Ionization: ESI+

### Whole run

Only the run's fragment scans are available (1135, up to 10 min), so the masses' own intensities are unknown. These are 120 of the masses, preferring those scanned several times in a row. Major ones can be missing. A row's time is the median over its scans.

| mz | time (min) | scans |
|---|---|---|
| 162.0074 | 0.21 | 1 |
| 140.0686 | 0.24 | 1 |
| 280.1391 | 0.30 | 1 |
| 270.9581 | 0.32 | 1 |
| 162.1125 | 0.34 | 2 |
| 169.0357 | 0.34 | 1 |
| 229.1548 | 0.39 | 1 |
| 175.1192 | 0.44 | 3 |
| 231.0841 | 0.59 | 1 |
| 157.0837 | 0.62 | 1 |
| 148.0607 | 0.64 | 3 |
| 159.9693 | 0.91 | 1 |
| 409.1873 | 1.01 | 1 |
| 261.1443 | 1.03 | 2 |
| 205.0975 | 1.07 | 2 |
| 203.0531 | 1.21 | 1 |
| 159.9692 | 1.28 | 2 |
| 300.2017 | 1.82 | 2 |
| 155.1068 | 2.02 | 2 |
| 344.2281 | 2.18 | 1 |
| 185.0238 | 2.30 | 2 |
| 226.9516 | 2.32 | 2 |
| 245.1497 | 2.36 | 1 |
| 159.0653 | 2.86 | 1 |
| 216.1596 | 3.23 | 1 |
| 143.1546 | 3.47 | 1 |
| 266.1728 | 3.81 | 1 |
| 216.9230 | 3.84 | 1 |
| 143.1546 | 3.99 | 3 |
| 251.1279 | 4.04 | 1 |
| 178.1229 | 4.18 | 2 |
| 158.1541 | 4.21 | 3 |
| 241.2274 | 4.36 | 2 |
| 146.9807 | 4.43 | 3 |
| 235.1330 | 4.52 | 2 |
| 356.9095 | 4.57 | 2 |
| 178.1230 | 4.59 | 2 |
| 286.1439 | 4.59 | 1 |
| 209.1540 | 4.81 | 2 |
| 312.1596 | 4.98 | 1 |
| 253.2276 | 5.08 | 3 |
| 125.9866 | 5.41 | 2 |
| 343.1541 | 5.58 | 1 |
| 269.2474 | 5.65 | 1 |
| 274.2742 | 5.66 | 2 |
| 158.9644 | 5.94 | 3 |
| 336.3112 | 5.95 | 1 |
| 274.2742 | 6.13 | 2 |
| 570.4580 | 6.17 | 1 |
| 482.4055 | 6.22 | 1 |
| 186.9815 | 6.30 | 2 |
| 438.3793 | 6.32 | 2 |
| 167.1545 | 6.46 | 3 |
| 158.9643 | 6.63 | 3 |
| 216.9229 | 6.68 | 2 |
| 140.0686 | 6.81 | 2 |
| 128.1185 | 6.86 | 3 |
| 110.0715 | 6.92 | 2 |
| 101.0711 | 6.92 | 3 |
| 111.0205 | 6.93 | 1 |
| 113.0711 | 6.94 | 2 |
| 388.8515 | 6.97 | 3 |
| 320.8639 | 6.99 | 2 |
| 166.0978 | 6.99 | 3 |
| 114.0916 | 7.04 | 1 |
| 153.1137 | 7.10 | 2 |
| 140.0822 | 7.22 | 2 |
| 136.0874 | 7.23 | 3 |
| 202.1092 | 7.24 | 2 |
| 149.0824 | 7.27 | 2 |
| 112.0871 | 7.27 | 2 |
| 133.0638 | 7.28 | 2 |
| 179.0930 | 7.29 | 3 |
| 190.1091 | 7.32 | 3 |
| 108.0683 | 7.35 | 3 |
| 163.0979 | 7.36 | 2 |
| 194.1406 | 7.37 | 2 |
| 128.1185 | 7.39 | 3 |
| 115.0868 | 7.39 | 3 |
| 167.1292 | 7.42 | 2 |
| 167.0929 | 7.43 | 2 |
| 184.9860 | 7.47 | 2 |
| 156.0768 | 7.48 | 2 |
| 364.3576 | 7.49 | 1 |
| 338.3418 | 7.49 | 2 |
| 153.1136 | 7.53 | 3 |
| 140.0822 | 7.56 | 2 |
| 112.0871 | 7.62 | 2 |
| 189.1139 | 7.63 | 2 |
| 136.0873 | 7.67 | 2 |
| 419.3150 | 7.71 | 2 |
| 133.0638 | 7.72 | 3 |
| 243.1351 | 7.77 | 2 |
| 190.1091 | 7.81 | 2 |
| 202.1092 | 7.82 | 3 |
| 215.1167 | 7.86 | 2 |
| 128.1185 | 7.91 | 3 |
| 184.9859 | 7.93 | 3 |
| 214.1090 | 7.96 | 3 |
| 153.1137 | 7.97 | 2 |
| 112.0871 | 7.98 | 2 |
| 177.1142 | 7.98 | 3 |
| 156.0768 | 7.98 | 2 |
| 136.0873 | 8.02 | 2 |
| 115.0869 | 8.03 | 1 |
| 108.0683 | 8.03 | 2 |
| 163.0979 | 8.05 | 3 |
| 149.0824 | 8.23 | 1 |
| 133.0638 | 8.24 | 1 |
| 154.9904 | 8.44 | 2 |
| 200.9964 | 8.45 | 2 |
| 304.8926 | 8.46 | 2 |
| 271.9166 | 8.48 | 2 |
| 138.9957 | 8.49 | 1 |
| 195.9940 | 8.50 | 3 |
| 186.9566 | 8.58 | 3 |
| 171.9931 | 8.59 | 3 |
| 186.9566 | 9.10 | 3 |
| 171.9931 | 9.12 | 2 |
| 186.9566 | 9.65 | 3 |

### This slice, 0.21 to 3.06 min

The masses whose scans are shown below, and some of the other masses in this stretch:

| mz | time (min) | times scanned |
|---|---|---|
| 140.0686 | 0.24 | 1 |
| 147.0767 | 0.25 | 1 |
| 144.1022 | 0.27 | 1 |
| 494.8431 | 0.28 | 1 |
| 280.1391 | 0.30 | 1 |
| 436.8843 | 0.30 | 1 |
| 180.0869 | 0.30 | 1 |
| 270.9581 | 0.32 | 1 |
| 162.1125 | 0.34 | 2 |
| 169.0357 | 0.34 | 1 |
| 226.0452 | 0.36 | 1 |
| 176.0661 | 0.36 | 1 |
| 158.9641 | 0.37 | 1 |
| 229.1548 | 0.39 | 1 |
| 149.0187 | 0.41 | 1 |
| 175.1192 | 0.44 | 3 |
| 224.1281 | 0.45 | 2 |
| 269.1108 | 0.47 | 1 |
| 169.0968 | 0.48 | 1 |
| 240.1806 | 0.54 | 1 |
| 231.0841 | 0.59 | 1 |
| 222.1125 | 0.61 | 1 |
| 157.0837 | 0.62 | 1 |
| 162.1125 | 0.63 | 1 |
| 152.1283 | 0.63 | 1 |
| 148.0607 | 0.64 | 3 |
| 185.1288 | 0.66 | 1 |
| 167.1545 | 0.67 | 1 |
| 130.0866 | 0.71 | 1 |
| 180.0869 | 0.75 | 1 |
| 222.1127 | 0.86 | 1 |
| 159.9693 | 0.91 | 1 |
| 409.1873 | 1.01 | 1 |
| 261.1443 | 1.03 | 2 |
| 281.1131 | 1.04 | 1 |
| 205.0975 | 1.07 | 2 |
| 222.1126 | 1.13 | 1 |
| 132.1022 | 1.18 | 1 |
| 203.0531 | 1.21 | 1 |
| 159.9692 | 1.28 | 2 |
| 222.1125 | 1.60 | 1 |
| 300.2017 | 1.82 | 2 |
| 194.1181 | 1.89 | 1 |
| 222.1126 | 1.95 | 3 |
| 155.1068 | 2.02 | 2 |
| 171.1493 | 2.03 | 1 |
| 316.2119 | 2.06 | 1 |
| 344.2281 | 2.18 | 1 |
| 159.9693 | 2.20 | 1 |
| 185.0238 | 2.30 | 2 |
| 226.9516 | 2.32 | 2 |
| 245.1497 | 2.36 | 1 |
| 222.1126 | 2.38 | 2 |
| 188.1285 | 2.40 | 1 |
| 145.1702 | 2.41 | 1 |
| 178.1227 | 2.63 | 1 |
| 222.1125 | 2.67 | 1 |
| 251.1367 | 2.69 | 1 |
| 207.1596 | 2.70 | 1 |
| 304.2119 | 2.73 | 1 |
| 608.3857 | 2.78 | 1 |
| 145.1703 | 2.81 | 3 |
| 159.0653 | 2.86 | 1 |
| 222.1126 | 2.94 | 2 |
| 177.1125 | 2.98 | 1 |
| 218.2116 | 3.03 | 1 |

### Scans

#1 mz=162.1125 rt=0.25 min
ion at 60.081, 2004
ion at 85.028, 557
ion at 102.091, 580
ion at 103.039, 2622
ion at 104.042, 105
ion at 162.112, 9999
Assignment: Composition C7H16NO3+; not identified further.
Fragment ions:
- 162.112 C7H16NO3+ (precursor)
- 103.039 C4H7O3+ (loss of C3H9N)
- 102.091 C5H12NO+ (loss of C2H4O2)
- 85.028 C4H5O2+
- 60.081 C3H10N+

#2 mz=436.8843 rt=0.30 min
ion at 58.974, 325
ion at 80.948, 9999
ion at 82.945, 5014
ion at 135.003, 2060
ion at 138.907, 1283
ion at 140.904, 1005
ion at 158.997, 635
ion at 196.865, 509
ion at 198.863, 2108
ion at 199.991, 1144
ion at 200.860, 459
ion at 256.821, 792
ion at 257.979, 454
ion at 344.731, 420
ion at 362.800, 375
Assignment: Likely inorganic or metal-containing ion.

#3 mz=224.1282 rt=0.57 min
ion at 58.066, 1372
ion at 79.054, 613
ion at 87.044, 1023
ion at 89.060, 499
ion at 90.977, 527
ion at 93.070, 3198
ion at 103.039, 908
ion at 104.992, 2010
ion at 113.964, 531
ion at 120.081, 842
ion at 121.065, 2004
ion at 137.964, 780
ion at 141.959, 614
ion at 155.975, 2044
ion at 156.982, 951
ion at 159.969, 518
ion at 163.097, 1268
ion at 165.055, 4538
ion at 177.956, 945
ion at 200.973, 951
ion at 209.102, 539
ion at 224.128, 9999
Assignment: Composition C12H18NO3+; not identified further.
Fragment ions:
- 224.128 C12H18NO3+ (precursor)
- 165.055 C9H9O3+ (loss of C3H9N)
- 121.065 C8H9O+
- 120.081 C8H10N+
- 103.039 C4H7O3+
- 93.070 C7H9+
- 87.044 C4H7O2+
- 79.054 C6H7+
- 58.066 C3H8N+

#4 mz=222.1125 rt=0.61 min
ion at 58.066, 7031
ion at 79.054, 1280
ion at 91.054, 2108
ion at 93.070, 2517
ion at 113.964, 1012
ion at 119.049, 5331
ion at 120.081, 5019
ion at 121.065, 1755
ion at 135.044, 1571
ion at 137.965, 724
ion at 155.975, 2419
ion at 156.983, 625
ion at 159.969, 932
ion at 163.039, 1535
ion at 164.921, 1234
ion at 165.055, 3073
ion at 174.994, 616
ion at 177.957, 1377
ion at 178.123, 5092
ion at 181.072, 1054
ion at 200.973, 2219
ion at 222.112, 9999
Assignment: Composition C12H16NO3+; not identified further.
Fragment ions:
- 222.112 C12H16NO3+ (precursor)
- 178.123 C11H16NO+ (loss of CO2)
- 165.055 C9H9O3+ (loss of C3H7N)
- 163.039 C9H7O3+ (loss of C3H9N)
- 135.044 C8H7O2+ (loss of C4H9NO)
- 121.065 C8H9O+
- 120.081 C8H10N+
- 119.049 C8H7O+
- 93.070 C7H9+
- 91.054 C7H7+
- 79.054 C6H7+
- 58.066 C3H8N+

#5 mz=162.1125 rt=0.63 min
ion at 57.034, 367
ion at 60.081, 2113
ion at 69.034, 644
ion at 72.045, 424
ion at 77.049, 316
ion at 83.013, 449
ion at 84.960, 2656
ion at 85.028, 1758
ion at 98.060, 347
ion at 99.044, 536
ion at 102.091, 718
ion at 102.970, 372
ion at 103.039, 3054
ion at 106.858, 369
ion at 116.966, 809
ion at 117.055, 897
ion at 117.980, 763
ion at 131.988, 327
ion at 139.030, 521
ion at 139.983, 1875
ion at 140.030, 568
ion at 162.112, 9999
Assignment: Composition C7H16NO3+; not identified further.
Fragment ions:
- 162.112 C7H16NO3+ (precursor)
- 117.055 C5H9O3+ (loss of C2H7N)
- 103.039 C4H7O3+ (loss of C3H9N)
- 102.091 C5H12NO+ (loss of C2H4O2)
- 99.044 C5H7O2+
- 98.060 C5H8NO+
- 85.028 C4H5O2+
- 83.013 C4H3O2+
- 72.045 C3H6NO+ (loss of C4H10O2)
- 69.034 C4H5O+
- 60.081 C3H10N+
- 57.034 C3H5O+

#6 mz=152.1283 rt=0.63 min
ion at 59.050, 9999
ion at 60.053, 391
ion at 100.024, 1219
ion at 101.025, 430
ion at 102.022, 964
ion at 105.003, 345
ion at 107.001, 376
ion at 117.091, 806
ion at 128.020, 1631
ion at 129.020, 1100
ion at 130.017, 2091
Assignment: Likely formula C6H14O3 ([M+NH4]+, ion C6H18NO3+). Likely class: Organooxygen compounds. A better scan would help confirm this.
Fragment ions:
- 117.091 C6H13O2+ (loss of H2O + NH3)
- 59.050 C3H7O+
Chance of each structure for C6H14O3 [M+NH4]+:
- poly(propylene glycol) macromolecule, CC(O)COC(C)CO (10%)
- 1,1'-oxydi-2-propanol, CC(O)COCC(C)O (6%)
- not listed (84%)

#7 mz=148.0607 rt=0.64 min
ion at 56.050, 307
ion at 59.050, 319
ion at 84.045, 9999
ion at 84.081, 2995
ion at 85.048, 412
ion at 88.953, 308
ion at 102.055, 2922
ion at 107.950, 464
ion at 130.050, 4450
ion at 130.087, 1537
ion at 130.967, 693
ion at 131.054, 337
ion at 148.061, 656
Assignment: Best structure, with high confidence: glutamic acid, NC(CCC(=O)O)C(=O)O (C5H9NO4, [M+H]+). Likely class: Carboxylic acids and derivatives.
Fragment ions:
- 148.061 C5H10NO4+ (precursor)
- 130.050 C5H8NO3+ (loss of H2O)
- 102.055 C4H8NO2+ (loss of CH2O2)
- 84.045 C4H6NO+ (loss of CH2O2 + H2O)
Chance of each structure for C5H9NO4 [M+H]+:
- glutamic acid, NC(CCC(=O)O)C(=O)O (91%)
- not listed (9%)

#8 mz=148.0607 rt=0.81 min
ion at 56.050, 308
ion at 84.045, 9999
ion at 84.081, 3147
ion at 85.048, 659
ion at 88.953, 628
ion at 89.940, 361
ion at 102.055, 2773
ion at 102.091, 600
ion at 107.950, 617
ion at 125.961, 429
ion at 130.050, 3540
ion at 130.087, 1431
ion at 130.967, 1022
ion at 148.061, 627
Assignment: Best structure, with high confidence: glutamic acid, NC(CCC(=O)O)C(=O)O (C5H9NO4, [M+H]+). Likely class: Carboxylic acids and derivatives.
Fragment ions:
- 148.061 C5H10NO4+ (precursor)
- 130.050 C5H8NO3+ (loss of H2O)
- 102.055 C4H8NO2+ (loss of CH2O2)
- 84.045 C4H6NO+ (loss of CH2O2 + H2O)
Chance of each structure for C5H9NO4 [M+H]+:
- glutamic acid, NC(CCC(=O)O)C(=O)O (90%)
- not listed (10%)

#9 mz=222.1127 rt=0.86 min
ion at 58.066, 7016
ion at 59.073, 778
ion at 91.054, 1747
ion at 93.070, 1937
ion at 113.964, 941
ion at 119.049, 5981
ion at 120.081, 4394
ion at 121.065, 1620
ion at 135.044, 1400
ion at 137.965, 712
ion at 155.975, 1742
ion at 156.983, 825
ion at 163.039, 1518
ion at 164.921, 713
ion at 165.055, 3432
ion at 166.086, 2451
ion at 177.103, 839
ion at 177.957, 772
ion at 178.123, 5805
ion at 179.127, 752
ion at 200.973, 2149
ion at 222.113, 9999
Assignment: Composition C12H16NO3+; not identified further.
Fragment ions:
- 222.113 C12H16NO3+ (precursor)
- 178.123 C11H16NO+ (loss of CO2)
- 166.086 C9H12NO2+ (loss of C3H4O)
- 165.055 C9H9O3+ (loss of C3H7N)
- 163.039 C9H7O3+ (loss of C3H9N)
- 135.044 C8H7O2+ (loss of C4H9NO)
- 121.065 C8H9O+
- 120.081 C8H10N+
- 119.049 C8H7O+
- 93.070 C7H9+
- 91.054 C7H7+
- 58.066 C3H8N+

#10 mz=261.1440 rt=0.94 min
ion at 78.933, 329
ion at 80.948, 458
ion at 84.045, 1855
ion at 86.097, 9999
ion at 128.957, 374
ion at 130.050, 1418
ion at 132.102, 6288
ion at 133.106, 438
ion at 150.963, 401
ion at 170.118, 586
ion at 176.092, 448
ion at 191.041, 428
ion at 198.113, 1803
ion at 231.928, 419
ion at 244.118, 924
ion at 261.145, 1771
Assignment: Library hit: gamma-Glutamylleucine; C11H20N2O5; [M+H]+; CC(C)CC(NC(=O)CCC(N)C(=O)O)C(=O)O. Stereochemistry is not determined. Compound class: Carboxylic acids and derivatives.
Fragment ions:
- 261.145 C11H21N2O5+ (precursor)
- 244.118 C11H18NO5+ (loss of NH3)
- 198.113 C10H16NO3+ (loss of CH5NO2)
- 170.118 C9H16NO2+ (loss of C2H5NO3)
- 132.102 C6H14NO2+
- 130.050 C5H8NO3+
- 86.097 C5H12N+
- 84.045 C4H6NO+

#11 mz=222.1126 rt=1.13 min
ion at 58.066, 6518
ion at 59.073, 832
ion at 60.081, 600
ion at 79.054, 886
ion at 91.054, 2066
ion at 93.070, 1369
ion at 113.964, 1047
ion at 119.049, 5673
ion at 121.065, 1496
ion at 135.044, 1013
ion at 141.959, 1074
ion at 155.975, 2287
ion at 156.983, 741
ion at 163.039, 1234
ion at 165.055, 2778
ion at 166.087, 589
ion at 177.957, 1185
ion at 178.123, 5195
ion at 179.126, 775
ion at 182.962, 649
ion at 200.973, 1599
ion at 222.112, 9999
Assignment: Composition C12H16NO3+; not identified further.
Fragment ions:
- 222.112 C12H16NO3+ (precursor)
- 178.123 C11H16NO+ (loss of CO2)
- 166.087 C9H12NO2+ (loss of C3H4O)
- 165.055 C9H9O3+ (loss of C3H7N)
- 163.039 C9H7O3+ (loss of C3H9N)
- 135.044 C8H7O2+ (loss of C4H9NO)
- 121.065 C8H9O+
- 119.049 C8H7O+
- 93.070 C7H9+
- 91.054 C7H7+
- 79.054 C6H7+
- 60.081 C3H10N+
- 58.066 C3H8N+

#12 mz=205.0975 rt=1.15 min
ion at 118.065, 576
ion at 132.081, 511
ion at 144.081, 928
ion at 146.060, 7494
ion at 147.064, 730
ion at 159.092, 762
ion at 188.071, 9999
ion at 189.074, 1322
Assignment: C11H12N2O2, seen as [M+H]+. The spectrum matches Tryptophan, NC(Cc1c[nH]c2ccccc12)C(=O)O (MSI level 2). The spectrum does not separate it from O=C(O)CNCc1c[nH]c2ccccc12. Class: Organoheterocyclic compounds / Indoles and derivatives.
Fragment ions:
- 188.071 C11H10NO2+ (loss of NH3)
- 159.092 C10H11N2+ (loss of CH2O2)
- 146.060 C9H8NO+ (loss of C2H5NO)
- 144.081 C10H10N+ (loss of CH3NO2)
- 132.081 C9H10N+ (loss of C2H3NO2)
- 118.065 C8H8N+ (loss of C3H5NO2)

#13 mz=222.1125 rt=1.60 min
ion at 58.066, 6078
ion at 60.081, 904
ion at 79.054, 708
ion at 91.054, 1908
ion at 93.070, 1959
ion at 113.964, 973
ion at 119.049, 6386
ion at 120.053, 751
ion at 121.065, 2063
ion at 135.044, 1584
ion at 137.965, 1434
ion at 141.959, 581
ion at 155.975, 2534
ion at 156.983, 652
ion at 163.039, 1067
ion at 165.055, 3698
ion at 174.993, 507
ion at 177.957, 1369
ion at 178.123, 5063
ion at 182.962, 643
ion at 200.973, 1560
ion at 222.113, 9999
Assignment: Composition C12H16NO3+; not identified further.
Fragment ions:
- 222.113 C12H16NO3+ (precursor)
- 178.123 C11H16NO+ (loss of CO2)
- 165.055 C9H9O3+ (loss of C3H7N)
- 163.039 C9H7O3+ (loss of C3H9N)
- 135.044 C8H7O2+ (loss of C4H9NO)
- 121.065 C8H9O+
- 119.049 C8H7O+
- 93.070 C7H9+
- 91.054 C7H7+
- 79.054 C6H7+
- 60.081 C3H10N+
- 58.066 C3H8N+

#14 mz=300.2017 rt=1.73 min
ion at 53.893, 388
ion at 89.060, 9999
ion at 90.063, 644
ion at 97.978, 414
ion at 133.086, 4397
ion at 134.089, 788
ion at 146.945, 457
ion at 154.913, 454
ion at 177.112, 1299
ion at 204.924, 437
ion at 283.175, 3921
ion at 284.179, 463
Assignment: Best structure, with high confidence: Hexaethylene glycol, OCCOCCOCCOCCOCCOCCO (C12H26O7, [M+NH4]+). Likely class: Organooxygen compounds.
Fragment ions:
- 283.175 C12H27O7+ (loss of NH3)
- 133.086 C6H13O3+
- 89.060 C4H9O2+
Chance of each structure for C12H26O7 [M+NH4]+:
- Hexaethylene glycol, OCCOCCOCCOCCOCCOCCO (92%)
- not listed (8%)

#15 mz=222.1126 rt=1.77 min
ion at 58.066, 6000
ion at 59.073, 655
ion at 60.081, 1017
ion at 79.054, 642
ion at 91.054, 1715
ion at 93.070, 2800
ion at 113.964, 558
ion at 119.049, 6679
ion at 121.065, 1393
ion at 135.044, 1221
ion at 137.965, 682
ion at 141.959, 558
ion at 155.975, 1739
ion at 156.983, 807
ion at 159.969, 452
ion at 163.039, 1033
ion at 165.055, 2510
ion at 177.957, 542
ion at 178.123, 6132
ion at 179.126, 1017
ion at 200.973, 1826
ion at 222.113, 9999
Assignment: Composition C12H16NO3+; not identified further.
Fragment ions:
- 222.113 C12H16NO3+ (precursor)
- 178.123 C11H16NO+ (loss of CO2)
- 165.055 C9H9O3+ (loss of C3H7N)
- 163.039 C9H7O3+ (loss of C3H9N)
- 135.044 C8H7O2+ (loss of C4H9NO)
- 121.065 C8H9O+
- 119.049 C8H7O+
- 93.070 C7H9+
- 91.054 C7H7+
- 79.054 C6H7+
- 60.081 C3H10N+
- 58.066 C3H8N+

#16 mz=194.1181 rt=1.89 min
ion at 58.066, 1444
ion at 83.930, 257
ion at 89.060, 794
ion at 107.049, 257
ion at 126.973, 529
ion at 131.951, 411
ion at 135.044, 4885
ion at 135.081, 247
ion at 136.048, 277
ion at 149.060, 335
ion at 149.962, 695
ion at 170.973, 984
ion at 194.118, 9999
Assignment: Composition C11H16NO2+; not identified further.
Fragment ions:
- 194.118 C11H16NO2+ (precursor)
- 149.060 C9H9O2+ (loss of C2H7N)
- 135.081 C9H11O+ (loss of C2H5NO)
- 135.044 C8H7O2+ (loss of C3H9N)
- 107.049 C7H7O+ (loss of C4H9NO)
- 58.066 C3H8N+
Chance of each structure for C11H16NO2 [M]+:
- (4-carboxyphenyl)methyl-trimethylazanium, C[N+](C)(C)Cc1ccc(C(=O)O)cc1 (15%)
- C[N+](C)(C)CC(=O)c1ccc(O)cc1 (in silico) (7%)
- not listed (78%)

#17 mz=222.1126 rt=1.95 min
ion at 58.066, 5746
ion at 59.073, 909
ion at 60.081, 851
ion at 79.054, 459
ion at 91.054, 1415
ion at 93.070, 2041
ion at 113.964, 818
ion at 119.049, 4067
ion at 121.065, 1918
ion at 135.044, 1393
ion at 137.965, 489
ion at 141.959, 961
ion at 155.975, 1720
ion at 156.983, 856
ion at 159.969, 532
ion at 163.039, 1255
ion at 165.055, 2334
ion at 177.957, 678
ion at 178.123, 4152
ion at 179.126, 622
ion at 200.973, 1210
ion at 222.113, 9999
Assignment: Composition C12H16NO3+; not identified further.
Fragment ions:
- 222.113 C12H16NO3+ (precursor)
- 178.123 C11H16NO+ (loss of CO2)
- 165.055 C9H9O3+ (loss of C3H7N)
- 163.039 C9H7O3+ (loss of C3H9N)
- 135.044 C8H7O2+ (loss of C4H9NO)
- 121.065 C8H9O+
- 119.049 C8H7O+
- 93.070 C7H9+
- 91.054 C7H7+
- 79.054 C6H7+
- 60.081 C3H10N+
- 58.066 C3H8N+

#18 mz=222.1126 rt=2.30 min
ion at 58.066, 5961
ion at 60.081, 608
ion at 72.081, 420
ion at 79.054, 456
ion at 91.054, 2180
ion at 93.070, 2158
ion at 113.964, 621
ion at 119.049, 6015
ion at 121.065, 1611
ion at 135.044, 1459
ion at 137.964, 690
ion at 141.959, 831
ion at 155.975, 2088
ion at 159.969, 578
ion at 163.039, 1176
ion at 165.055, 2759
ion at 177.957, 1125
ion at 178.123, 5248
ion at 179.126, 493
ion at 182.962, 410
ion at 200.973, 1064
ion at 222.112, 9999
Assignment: Composition C12H16NO3+; not identified further.
Fragment ions:
- 222.112 C12H16NO3+ (precursor)
- 178.123 C11H16NO+ (loss of CO2)
- 165.055 C9H9O3+ (loss of C3H7N)
- 163.039 C9H7O3+ (loss of C3H9N)
- 135.044 C8H7O2+ (loss of C4H9NO)
- 121.065 C8H9O+
- 119.049 C8H7O+
- 93.070 C7H9+
- 91.054 C7H7+
- 79.054 C6H7+
- 72.081 C4H10N+
- 60.081 C3H10N+
- 58.066 C3H8N+

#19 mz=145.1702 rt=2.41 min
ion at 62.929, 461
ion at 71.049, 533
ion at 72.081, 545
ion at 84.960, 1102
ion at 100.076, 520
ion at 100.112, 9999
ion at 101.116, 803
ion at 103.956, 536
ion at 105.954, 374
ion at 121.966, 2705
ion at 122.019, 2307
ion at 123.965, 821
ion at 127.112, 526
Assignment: Likely formula C8H20N2 ([M+H]+, ion C8H21N2+). Likely class: Organonitrogen compounds.
Fragment ions:
- 100.112 C6H14N+ (loss of C2H7N)
- 72.081 C4H10N+ (loss of C4H11N)
Chance of each structure for C8H20N2 [M+H]+:
- N,N'-diethylbutane-1,4-diamine, CCNCCCCNCC (32%)
- not listed (68%)

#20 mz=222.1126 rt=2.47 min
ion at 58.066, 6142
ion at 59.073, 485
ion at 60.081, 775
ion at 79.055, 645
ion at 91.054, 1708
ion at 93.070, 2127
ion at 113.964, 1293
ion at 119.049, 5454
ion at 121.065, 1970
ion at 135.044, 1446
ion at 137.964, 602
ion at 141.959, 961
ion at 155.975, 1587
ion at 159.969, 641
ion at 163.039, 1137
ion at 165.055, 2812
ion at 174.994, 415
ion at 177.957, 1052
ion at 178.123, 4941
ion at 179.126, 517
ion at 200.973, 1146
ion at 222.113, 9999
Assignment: Composition C12H16NO3+; not identified further.
Fragment ions:
- 222.113 C12H16NO3+ (precursor)
- 178.123 C11H16NO+ (loss of CO2)
- 165.055 C9H9O3+ (loss of C3H7N)
- 163.039 C9H7O3+ (loss of C3H9N)
- 135.044 C8H7O2+ (loss of C4H9NO)
- 121.065 C8H9O+
- 119.049 C8H7O+
- 93.070 C7H9+
- 91.054 C7H7+
- 79.055 C6H7+
- 60.081 C3H10N+
- 58.066 C3H8N+

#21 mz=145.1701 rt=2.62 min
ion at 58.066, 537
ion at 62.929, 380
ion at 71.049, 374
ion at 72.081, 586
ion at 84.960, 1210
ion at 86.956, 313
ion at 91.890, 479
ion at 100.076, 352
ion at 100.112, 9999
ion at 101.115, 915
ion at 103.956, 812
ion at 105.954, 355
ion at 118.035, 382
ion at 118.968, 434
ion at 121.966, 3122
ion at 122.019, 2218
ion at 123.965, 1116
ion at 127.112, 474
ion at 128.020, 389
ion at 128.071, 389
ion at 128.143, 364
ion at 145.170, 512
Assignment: Likely formula C8H20N2 ([M+H]+, ion C8H21N2+). Likely class: Organonitrogen compounds.
Fragment ions:
- 145.170 C8H21N2+ (precursor)
- 100.112 C6H14N+ (loss of C2H7N)
- 72.081 C4H10N+ (loss of C4H11N)
- 58.066 C3H8N+ (loss of C5H13N)
Chance of each structure for C8H20N2 [M+H]+:
- N,N'-diethylbutane-1,4-diamine, CCNCCCCNCC (32%)
- not listed (68%)

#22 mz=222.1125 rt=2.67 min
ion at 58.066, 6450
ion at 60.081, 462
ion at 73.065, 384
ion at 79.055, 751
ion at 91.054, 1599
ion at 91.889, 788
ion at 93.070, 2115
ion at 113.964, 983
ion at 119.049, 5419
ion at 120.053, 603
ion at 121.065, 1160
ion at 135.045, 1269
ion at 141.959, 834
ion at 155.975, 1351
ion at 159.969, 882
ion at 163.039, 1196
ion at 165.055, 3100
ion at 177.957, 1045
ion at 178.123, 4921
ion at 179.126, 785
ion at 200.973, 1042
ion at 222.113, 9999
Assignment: Composition C12H16NO3+; not identified further.
Fragment ions:
- 222.113 C12H16NO3+ (precursor)
- 178.123 C11H16NO+ (loss of CO2)
- 165.055 C9H9O3+ (loss of C3H7N)
- 163.039 C9H7O3+ (loss of C3H9N)
- 135.045 C8H7O2+ (loss of C4H9NO)
- 121.065 C8H9O+
- 119.049 C8H7O+
- 93.070 C7H9+
- 91.054 C7H7+
- 79.055 C6H7+
- 73.065 C4H9O+
- 60.081 C3H10N+
- 58.066 C3H8N+

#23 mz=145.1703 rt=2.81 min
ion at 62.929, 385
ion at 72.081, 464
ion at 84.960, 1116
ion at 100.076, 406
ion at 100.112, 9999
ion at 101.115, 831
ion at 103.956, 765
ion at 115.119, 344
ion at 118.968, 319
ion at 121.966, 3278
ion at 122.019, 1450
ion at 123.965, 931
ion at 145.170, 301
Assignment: Likely formula C8H20N2 ([M+H]+, ion C8H21N2+). Likely class: Organonitrogen compounds.
Fragment ions:
- 145.170 C8H21N2+ (precursor)
- 100.112 C6H14N+ (loss of C2H7N)
- 72.081 C4H10N+ (loss of C4H11N)
Chance of each structure for C8H20N2 [M+H]+:
- N,N'-diethylbutane-1,4-diamine, CCNCCCCNCC (32%)
- not listed (68%)

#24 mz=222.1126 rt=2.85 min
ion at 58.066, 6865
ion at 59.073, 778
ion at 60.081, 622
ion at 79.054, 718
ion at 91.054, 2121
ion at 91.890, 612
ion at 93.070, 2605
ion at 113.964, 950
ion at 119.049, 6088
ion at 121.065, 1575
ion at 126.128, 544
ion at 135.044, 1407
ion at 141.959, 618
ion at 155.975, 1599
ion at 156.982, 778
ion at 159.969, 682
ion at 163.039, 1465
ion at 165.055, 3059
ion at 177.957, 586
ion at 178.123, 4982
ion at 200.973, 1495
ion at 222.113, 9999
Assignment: Composition C12H16NO3+; not identified further.
Fragment ions:
- 222.113 C12H16NO3+ (precursor)
- 178.123 C11H16NO+ (loss of CO2)
- 165.055 C9H9O3+ (loss of C3H7N)
- 163.039 C9H7O3+ (loss of C3H9N)
- 135.044 C8H7O2+ (loss of C4H9NO)
- 121.065 C8H9O+
- 119.049 C8H7O+
- 93.070 C7H9+
- 91.054 C7H7+
- 79.054 C6H7+
- 60.081 C3H10N+
- 58.066 C3H8N+

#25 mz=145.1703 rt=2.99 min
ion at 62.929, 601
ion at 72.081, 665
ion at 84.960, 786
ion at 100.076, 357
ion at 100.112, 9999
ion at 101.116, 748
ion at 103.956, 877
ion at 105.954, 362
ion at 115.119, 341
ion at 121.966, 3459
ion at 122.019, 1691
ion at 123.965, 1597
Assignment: Likely formula C8H20N2 ([M+H]+, ion C8H21N2+). Likely class: Organonitrogen compounds.
Fragment ions:
- 100.112 C6H14N+ (loss of C2H7N)
- 72.081 C4H10N+ (loss of C4H11N)
Chance of each structure for C8H20N2 [M+H]+:
- N,N'-diethylbutane-1,4-diamine, CCNCCCCNCC (32%)
- not listed (68%)

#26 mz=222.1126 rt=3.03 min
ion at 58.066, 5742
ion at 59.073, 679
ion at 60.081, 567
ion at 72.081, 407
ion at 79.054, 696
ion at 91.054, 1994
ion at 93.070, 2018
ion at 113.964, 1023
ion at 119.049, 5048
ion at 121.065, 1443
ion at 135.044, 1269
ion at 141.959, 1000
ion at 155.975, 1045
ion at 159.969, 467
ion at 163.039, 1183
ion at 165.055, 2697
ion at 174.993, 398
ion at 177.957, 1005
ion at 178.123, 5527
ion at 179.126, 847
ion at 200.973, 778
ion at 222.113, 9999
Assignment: Composition C12H16NO3+; not identified further.
Fragment ions:
- 222.113 C12H16NO3+ (precursor)
- 178.123 C11H16NO+ (loss of CO2)
- 165.055 C9H9O3+ (loss of C3H7N)
- 163.039 C9H7O3+ (loss of C3H9N)
- 135.044 C8H7O2+ (loss of C4H9NO)
- 121.065 C8H9O+
- 119.049 C8H7O+
- 93.070 C7H9+
- 91.054 C7H7+
- 79.054 C6H7+
- 72.081 C4H10N+
- 60.081 C3H10N+
- 58.066 C3H8N+

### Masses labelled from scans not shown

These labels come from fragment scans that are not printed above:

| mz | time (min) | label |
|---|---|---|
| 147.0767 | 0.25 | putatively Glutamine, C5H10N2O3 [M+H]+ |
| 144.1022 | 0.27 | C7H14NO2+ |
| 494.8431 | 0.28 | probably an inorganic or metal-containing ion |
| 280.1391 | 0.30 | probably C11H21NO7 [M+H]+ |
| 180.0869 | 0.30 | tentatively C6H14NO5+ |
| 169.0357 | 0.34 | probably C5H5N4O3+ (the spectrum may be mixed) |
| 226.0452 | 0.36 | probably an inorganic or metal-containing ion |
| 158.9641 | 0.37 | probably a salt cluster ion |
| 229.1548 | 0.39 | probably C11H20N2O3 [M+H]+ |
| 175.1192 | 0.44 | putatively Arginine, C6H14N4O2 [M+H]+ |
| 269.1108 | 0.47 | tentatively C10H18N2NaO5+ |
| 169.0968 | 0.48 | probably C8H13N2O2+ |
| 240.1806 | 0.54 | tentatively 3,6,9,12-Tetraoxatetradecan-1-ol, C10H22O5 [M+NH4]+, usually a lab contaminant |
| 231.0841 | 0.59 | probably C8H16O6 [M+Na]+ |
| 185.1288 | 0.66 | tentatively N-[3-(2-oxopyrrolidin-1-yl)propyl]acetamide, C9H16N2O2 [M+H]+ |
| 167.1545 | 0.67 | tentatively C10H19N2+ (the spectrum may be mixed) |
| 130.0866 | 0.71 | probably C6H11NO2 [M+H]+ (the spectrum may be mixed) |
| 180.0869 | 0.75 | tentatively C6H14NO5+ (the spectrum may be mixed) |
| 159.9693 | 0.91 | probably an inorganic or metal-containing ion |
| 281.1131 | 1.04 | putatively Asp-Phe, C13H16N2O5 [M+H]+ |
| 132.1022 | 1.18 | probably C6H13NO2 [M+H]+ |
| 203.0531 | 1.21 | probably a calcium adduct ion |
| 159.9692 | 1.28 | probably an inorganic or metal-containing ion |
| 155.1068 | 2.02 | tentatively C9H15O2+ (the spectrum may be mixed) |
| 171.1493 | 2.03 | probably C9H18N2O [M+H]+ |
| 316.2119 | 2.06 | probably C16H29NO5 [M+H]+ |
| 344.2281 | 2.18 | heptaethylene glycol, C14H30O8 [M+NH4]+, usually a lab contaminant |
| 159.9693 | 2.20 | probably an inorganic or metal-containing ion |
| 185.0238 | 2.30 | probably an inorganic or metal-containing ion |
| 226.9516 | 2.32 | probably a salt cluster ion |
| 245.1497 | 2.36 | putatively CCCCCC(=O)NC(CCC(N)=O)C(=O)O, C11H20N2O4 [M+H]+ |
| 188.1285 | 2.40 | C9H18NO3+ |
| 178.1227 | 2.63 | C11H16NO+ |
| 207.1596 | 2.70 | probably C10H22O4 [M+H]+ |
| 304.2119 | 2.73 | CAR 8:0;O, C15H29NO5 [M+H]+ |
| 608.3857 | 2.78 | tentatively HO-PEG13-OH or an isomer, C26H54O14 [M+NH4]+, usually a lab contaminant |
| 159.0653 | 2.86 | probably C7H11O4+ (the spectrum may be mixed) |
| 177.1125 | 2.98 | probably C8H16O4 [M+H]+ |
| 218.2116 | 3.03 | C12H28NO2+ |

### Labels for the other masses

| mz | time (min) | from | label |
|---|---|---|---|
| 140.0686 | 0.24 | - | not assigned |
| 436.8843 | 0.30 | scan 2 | probably an inorganic or metal-containing ion |
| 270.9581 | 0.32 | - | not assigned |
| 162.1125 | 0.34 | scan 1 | C7H16NO3+ |
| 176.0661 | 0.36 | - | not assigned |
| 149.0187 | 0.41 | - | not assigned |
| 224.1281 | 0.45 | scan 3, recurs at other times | C12H18NO3+ (perhaps background, or a peak's tail) |
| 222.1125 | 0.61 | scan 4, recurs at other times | C12H16NO3+ (perhaps background, or a peak's tail) |
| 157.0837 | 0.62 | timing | probably [M+Na]+ of the molecule that gives 152.1283 (C6H14O3) |
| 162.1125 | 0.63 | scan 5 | C7H16NO3+ |
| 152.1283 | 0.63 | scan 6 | probably C6H14O3 [M+NH4]+ |
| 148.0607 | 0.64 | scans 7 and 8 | glutamic acid, C5H9NO4 [M+H]+ |
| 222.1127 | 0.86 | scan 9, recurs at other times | C12H16NO3+ (perhaps background, or a peak's tail) |
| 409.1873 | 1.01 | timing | probably [2M+H]+ of the molecule that gives 205.0975 (putatively Tryptophan or an isomer) |
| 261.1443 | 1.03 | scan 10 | putatively gamma-Glutamylleucine or an isomer, C11H20N2O5 [M+H]+ |
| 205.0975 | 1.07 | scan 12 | putatively Tryptophan or an isomer, C11H12N2O2 [M+H]+ |
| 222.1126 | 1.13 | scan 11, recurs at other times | C12H16NO3+ (perhaps background, or a peak's tail) |
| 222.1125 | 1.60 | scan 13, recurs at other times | C12H16NO3+ (perhaps background, or a peak's tail) |
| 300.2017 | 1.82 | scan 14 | Hexaethylene glycol, C12H26O7 [M+NH4]+, usually a lab contaminant |
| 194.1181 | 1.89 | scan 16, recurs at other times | C11H16NO2+ (perhaps background, or a peak's tail) |
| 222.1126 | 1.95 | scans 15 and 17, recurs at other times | C12H16NO3+ (perhaps background, or a peak's tail) |
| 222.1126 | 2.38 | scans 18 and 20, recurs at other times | C12H16NO3+ (perhaps background, or a peak's tail) |
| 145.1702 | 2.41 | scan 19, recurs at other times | probably C8H20N2 [M+H]+ (perhaps background, or a peak's tail) |
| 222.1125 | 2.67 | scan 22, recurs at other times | C12H16NO3+ (perhaps background, or a peak's tail) |
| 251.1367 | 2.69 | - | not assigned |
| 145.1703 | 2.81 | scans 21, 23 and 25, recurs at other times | probably C8H20N2 [M+H]+ (perhaps background, or a peak's tail) |
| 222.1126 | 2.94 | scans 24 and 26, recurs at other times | C12H16NO3+ (perhaps background, or a peak's tail) |

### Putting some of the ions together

- At 0.63 min, 2 masses probably come from one molecule, C6H14O3: 152.1283 [M+NH4]+ and 157.0837 [M+Na]+.
- At 1.07 min, 2 masses probably come from one molecule, putatively Tryptophan or an isomer (C11H12N2O2): 205.0975 [M+H]+ and 409.1873 [2M+H]+.